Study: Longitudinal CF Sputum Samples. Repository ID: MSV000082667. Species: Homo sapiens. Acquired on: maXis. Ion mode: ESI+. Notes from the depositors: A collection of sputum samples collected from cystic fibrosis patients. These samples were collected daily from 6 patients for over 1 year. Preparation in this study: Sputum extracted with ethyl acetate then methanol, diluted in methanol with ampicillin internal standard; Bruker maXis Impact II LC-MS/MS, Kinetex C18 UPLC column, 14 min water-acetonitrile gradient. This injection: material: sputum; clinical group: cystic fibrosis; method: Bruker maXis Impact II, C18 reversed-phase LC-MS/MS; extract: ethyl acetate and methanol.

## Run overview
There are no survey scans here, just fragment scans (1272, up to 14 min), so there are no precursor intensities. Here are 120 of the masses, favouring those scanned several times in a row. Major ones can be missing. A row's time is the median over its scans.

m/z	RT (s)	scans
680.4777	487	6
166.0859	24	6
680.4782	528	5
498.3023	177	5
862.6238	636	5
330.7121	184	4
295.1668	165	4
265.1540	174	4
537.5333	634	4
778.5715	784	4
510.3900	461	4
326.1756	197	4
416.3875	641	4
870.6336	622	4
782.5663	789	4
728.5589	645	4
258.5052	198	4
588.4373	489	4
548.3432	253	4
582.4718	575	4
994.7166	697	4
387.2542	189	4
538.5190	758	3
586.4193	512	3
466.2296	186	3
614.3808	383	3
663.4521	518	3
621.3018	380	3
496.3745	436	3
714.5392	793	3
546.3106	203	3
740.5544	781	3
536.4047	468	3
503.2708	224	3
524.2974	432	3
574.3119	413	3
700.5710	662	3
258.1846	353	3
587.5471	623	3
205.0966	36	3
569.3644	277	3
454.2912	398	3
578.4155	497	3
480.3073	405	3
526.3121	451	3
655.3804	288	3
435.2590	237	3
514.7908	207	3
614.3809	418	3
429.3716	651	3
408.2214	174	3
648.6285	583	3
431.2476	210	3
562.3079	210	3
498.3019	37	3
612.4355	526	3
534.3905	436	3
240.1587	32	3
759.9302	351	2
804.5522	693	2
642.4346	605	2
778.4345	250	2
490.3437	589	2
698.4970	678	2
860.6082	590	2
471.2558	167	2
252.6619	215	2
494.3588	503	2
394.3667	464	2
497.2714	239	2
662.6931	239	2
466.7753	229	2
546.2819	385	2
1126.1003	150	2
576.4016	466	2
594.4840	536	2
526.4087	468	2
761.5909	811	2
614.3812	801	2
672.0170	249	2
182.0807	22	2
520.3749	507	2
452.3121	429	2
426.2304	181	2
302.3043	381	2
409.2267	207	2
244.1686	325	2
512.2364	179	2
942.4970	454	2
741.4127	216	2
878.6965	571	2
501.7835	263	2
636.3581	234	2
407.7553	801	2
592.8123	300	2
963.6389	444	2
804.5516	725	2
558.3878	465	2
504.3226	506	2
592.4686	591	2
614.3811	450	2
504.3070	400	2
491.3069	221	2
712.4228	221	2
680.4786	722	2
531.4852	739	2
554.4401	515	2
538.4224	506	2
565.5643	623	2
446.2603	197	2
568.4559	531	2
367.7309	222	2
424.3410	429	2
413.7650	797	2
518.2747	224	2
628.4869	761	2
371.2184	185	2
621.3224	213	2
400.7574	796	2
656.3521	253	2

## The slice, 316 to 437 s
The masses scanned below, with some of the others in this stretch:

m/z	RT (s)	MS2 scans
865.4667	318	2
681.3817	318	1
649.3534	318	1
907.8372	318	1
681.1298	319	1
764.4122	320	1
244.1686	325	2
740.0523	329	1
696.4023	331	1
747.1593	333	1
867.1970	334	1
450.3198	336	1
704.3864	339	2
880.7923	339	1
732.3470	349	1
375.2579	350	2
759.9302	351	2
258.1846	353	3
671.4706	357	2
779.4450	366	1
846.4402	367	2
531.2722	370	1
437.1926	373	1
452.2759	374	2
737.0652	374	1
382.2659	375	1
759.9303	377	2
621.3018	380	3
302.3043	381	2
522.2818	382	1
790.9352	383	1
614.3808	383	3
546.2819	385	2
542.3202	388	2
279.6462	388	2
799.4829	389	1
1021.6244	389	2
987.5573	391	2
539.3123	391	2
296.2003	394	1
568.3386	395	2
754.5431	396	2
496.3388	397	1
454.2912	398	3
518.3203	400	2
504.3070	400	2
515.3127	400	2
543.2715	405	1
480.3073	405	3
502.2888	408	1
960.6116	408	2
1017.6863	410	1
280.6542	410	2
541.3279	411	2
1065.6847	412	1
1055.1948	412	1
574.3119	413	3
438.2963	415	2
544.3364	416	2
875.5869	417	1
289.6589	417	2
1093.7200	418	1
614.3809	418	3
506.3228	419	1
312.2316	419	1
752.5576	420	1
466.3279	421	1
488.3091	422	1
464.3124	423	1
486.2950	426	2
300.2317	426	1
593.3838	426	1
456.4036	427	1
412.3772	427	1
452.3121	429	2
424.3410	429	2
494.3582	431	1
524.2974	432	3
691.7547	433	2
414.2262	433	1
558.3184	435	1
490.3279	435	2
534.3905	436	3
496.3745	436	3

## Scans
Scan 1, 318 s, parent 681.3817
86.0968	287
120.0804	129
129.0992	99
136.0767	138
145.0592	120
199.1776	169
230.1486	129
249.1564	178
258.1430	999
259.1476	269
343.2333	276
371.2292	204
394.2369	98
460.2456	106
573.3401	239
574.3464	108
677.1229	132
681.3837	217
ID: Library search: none. Formula: undetermined. Low-mass fragments fit 120.0804 C8H10N+, 86.0968 C5H12N+. Possible markers: 86.0968 (leucine or isoleucine immonium).

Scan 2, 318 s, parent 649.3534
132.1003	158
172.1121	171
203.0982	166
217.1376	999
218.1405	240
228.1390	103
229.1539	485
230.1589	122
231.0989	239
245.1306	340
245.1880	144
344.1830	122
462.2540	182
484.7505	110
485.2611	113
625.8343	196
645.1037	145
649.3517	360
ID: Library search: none. Formula: undetermined. Low-mass fragments fit 172.1121 C12H14N+.

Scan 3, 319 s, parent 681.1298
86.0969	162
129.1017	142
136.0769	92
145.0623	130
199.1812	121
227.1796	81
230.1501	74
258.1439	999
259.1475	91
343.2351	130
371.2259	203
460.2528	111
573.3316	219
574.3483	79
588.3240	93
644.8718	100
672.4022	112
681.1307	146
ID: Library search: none. Formula: undetermined. Low-mass fragments fit 129.1017 C6H13N2O+, 86.0969 C5H12N+. Possible markers: 86.0969 (leucine or isoleucine immonium).

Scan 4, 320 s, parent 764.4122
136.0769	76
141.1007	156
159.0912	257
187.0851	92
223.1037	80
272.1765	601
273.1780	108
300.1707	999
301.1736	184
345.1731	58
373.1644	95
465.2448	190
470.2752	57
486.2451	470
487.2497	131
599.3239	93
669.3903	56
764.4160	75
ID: C43H54N7O6+; most likely C43H53N7O6 as [M+H]+. No structure assigned. Confidence 0.92. Class: Polypeptides.

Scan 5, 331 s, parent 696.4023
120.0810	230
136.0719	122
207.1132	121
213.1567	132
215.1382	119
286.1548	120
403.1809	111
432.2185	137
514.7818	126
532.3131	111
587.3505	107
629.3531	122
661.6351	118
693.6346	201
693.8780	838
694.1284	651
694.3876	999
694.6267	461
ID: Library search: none. Formula: undetermined. Low-mass fragments fit 120.0810 C8H10N+. Possible markers: 120.0810 (phenylalanine immonium).

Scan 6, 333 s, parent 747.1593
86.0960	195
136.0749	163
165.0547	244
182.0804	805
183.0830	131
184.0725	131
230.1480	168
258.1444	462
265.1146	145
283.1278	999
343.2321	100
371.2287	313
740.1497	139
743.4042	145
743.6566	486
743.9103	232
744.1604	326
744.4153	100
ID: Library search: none. Formula: undetermined. Low-mass fragments fit 86.0960 C5H12N+.

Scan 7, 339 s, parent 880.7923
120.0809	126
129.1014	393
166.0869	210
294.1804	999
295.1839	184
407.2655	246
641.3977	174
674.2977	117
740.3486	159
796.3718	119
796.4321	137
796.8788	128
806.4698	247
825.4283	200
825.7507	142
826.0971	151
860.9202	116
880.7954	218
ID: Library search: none. Formula: undetermined. Low-mass fragments fit 120.0809 C8H10N+.

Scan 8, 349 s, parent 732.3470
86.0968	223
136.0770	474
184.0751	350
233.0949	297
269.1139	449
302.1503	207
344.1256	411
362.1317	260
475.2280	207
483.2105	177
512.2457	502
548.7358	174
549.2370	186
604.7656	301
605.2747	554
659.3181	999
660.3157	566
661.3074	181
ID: Level 4: C39H44F3N7O4 | [M+H]+.

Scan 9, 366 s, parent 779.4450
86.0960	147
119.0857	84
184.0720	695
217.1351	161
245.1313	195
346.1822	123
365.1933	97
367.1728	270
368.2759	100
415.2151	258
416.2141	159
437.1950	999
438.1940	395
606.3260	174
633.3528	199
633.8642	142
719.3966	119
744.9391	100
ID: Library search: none. Formula: undetermined. Low-mass fragments fit 119.0857 C9H11+, 86.0960 C5H12N+.

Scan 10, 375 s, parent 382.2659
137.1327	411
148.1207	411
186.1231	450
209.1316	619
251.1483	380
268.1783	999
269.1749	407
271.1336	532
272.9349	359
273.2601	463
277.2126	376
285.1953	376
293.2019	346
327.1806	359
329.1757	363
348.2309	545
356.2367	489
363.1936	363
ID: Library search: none. Formula: undetermined. Low-mass fragments fit 137.1327 C10H17+.

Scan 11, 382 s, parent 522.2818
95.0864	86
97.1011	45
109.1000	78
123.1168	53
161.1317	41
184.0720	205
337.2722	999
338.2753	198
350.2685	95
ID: [M+H]+ of LPS 18:2, C24H44NO9P. Confidence 0.94.

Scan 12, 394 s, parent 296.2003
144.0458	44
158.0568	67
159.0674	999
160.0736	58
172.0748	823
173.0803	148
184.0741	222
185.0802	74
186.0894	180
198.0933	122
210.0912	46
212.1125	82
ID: Composition C20H26NO+; not identified further. This scan alone may not settle the call. Confidence 0.92.

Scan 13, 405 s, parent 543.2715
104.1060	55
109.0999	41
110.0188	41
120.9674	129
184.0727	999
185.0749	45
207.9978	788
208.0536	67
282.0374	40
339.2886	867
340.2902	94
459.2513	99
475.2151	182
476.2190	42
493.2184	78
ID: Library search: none. Ranked ion formulas (unconfirmed): C26H43N2O8S+, score 0.18.

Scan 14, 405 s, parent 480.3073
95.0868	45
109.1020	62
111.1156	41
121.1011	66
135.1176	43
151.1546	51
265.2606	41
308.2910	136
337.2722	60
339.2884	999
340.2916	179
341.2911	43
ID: Lipid: LPE 18:1 (C23H46NO7P, [M+H]+).

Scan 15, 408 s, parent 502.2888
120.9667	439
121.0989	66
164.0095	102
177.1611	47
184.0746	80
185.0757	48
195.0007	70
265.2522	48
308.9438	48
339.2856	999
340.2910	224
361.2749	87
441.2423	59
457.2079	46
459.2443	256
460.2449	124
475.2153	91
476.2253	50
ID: Elutes with scan 14, and the two masses fit one molecule, C23H46NO7P, as [M+H]+ there and [M+Na]+ here. That would make the ion C23H46NNaO7P+.

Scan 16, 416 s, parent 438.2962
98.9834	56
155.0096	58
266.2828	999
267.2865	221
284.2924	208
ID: C21H44NO6P, seen as [M+H]+: LPE O-16:1. Double-bond position and branching are not determined.

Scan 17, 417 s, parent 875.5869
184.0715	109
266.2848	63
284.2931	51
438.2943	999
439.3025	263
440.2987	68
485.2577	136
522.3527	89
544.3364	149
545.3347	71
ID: Appears at about the same time as scan 16, and together they fit one molecule, C21H44NO6P, as [M+H]+ there and [2M+H]+ here. The ion is then C42H89N2O12P2+.

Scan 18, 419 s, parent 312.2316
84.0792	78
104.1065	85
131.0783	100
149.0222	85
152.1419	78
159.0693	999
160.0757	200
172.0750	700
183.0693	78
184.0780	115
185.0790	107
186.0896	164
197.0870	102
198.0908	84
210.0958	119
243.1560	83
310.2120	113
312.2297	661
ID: Composition C21H30NO+; not identified further. This scan alone may not settle the call.

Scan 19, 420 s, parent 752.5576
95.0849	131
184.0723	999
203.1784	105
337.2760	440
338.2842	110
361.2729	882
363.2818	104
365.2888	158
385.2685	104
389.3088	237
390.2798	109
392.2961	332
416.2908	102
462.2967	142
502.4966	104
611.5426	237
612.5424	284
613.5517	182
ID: Tentative composition C43H79NO7P+. Confidence 0.84.

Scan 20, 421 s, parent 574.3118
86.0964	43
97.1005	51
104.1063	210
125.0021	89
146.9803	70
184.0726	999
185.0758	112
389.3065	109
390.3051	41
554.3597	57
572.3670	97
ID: C28H49NO9P+; most likely C28H48NO9P as [M+H]+. No structure assigned. Confidence 0.84.

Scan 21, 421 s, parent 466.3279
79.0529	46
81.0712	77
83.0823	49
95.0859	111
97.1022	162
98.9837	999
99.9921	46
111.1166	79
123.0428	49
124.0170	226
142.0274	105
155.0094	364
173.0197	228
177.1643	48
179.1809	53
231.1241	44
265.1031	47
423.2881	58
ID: Tentative composition C23H49NO6P+. Confidence 0.84.

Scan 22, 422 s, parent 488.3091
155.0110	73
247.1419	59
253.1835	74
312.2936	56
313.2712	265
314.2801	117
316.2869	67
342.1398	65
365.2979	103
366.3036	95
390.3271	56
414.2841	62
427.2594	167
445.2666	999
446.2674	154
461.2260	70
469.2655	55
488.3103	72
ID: Tentatively the lipid LPE O-18:1 (C23H48NO6P, [M+Na]+). Confidence 0.58.

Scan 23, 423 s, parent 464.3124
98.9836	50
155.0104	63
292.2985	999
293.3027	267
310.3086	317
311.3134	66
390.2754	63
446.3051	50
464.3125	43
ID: LPE O-18:2, C23H46NO6P, [M+H]+ (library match). Compound class: ether lysophosphatidylethanolamine.

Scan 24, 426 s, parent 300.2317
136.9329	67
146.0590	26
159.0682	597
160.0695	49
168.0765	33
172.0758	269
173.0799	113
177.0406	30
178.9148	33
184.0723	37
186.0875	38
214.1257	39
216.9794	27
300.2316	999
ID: C20H30NO+; most likely C20H29NO as [M+H]+. No structure assigned. Confidence 0.76. Class: Quinolines and derivatives. This scan alone may not settle the call.
Ranked candidates for C20H29NO [M+H]+:
  2-Undecyl-4(1H)-quinolinone, CCCCCCCCCCCc1cc(=O)c2ccccc2[nH]1: 0.28
  other: 0.72

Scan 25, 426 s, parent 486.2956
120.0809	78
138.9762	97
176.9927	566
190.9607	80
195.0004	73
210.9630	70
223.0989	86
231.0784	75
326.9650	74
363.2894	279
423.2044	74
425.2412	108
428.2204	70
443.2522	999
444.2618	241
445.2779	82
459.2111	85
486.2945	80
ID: Appears at about the same time as scan 23, and together they fit one molecule, C23H46NO6P, as [M+H]+ there and [M+Na]+ here. Tentatively the lipid LPE O-18:2 (C23H46NO6P, [M+Na]+). This scan alone may not settle the call. Confidence 0.52.

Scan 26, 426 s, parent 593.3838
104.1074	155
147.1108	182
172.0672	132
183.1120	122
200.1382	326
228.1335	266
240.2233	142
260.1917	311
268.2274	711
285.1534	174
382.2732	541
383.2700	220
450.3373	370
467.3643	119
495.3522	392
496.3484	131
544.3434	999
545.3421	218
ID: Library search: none. Formula: undetermined. Low-mass fragments fit 104.1074 C5H14NO+. Possible markers: 104.1074 (choline).

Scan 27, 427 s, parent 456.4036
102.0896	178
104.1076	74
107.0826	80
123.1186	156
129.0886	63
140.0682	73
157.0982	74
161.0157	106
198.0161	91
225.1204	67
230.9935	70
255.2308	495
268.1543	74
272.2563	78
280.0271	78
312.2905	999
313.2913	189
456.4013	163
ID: Composition C27H54NO4+; not identified further.

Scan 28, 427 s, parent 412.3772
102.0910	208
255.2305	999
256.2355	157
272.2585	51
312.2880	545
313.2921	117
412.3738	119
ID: C25H50NO3+; most likely C25H49NO3 as [M+H]+. No structure assigned. Confidence 0.92. Class: Fatty Acyls.
Ranked candidates for C25H49NO3 [M+H]+:
  CCCCCCCCCCCCCC(=O)OCCN1C(C)(C)CC(O)CC1(C)C (in silico): 0.20
  other: 0.80

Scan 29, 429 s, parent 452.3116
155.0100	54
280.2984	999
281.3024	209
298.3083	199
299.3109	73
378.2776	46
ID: Tentatively the lipid LPE O-17:1 (C22H46NO6P, [M+H]+). Confidence 0.63.

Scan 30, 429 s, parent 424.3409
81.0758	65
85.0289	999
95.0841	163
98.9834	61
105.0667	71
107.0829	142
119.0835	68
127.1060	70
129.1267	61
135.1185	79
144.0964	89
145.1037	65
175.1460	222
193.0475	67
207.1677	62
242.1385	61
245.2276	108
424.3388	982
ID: Composition C25H46NO4+; not identified further. Confidence 0.97. Class: Fatty Acyls.

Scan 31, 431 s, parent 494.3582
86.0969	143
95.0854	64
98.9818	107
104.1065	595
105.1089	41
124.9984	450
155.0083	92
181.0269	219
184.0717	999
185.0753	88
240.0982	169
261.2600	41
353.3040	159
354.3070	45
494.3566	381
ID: Composition C25H53NO6P+; not identified further. This scan alone may not settle the call.

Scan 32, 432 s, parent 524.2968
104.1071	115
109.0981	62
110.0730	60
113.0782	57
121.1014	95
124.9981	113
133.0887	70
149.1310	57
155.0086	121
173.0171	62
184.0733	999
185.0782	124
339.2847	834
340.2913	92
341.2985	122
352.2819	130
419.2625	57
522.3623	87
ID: Composition C24H47NO9P+; not identified further. This scan alone may not settle the call.

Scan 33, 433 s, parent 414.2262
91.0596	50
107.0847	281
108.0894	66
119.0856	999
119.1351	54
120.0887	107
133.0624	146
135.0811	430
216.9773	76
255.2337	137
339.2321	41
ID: Tentative composition C24H32NO5+. Confidence 0.87.

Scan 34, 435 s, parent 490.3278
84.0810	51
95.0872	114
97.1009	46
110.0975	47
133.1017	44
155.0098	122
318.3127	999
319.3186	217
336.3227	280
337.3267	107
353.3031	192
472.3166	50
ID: Composition C25H49NO6P+; not identified further. This scan alone may not settle the call.

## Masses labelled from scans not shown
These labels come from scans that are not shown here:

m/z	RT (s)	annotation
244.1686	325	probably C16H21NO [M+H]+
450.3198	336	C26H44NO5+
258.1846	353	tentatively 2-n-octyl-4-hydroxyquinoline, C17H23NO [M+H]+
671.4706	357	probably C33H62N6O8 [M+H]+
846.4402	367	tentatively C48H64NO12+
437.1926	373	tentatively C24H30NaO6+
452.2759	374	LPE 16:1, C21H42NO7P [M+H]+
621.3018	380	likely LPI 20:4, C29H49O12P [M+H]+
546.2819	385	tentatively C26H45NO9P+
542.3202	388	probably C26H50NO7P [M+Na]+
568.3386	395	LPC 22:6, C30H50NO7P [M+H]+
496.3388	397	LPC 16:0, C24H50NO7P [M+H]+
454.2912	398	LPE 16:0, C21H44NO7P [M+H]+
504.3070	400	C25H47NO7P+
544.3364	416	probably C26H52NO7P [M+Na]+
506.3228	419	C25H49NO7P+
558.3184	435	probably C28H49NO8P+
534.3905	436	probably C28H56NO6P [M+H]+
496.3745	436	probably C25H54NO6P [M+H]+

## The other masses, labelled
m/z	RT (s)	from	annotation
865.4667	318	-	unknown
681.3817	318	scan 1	unknown
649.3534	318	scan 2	unknown
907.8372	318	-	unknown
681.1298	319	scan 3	unknown
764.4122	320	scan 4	probably C43H53N7O6 [M+H]+
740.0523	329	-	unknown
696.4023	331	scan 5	unknown
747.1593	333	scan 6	unknown
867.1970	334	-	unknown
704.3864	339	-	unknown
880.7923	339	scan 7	unknown
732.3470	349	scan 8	probably C39H44F3N7O4 [M+H]+
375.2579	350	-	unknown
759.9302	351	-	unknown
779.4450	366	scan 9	unknown
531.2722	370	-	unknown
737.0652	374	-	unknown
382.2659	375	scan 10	unknown
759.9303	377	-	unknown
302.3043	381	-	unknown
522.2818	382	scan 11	LPS 18:2, C24H44NO9P [M+H]+
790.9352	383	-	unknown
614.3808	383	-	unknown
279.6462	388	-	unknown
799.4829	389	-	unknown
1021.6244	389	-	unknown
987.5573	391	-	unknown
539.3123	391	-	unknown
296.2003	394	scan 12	probably C20H26NO+
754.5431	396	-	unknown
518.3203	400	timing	probably [M+Na]+ of the molecule that gives 496.3388 (LPC 16:0)
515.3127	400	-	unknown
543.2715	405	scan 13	unknown
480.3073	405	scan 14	LPE 18:1, C23H46NO7P [M+H]+
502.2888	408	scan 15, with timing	probably [M+Na]+ of the molecule that gives 480.3073 (LPE 18:1)
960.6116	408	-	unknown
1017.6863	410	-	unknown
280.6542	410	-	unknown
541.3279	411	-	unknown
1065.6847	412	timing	probably [2M+Na]+ of the molecule that gives 544.3364 (C26H52NO7P)
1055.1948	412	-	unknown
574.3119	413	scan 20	probably C28H48NO9P [M+H]+
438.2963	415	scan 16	putatively LPE O-16:1, C21H44NO6P [M+H]+
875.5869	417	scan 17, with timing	probably [2M+H]+ of the molecule that gives 438.2963 (putatively LPE O-16:1)
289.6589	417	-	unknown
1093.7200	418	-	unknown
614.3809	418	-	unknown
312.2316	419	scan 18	probably C21H30NO+
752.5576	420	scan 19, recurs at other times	tentatively C43H79NO7P+ (perhaps background, or a peak's tail)
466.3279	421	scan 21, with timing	probably [M+H]+ of the molecule that gives 488.3091 (tentatively LPE O-18:1)
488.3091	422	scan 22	tentatively LPE O-18:1, C23H48NO6P [M+Na]+
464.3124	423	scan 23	putatively LPE O-18:2, C23H46NO6P [M+H]+
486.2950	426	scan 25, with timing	probably [M+Na]+ of the molecule that gives 464.3124 (putatively LPE O-18:2)
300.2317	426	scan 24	probably C20H29NO [M+H]+
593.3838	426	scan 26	unknown
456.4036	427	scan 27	probably C27H54NO4+
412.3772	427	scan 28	probably C25H49NO3 [M+H]+
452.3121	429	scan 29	tentatively LPE O-17:1, C22H46NO6P [M+H]+
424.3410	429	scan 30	C25H46NO4+
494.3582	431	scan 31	probably C25H53NO6P+
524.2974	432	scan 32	probably C24H47NO9P+
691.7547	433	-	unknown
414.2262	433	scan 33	tentatively C24H32NO5+
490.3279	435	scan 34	probably C25H49NO6P+

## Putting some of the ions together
- At 397 s, 2 masses probably come from one molecule, LPC 16:0 (C24H50NO7P): 496.3388 [M+H]+ and 518.3203 [M+Na]+.
- At 405 s, 2 masses probably come from one molecule, LPE 18:1 (C23H46NO7P): 480.3073 [M+H]+ and 502.2888 [M+Na]+.
- At 415 s, 2 masses probably come from one molecule, putatively LPE O-16:1 (C21H44NO6P): 438.2963 [M+H]+ and 875.5869 [2M+H]+.
- At 416 s, 2 masses probably come from one molecule, C26H52NO7P: 544.3364 [M+Na]+ and 1065.6847 [2M+Na]+.
- At 422 s, 2 masses probably come from one molecule, tentatively LPE O-18:1 (C23H48NO6P): 488.3091 [M+Na]+ and 466.3279 [M+H]+.
- At 423 s, 2 masses probably come from one molecule, putatively LPE O-18:2 (C23H46NO6P): 464.3124 [M+H]+ and 486.2950 [M+Na]+.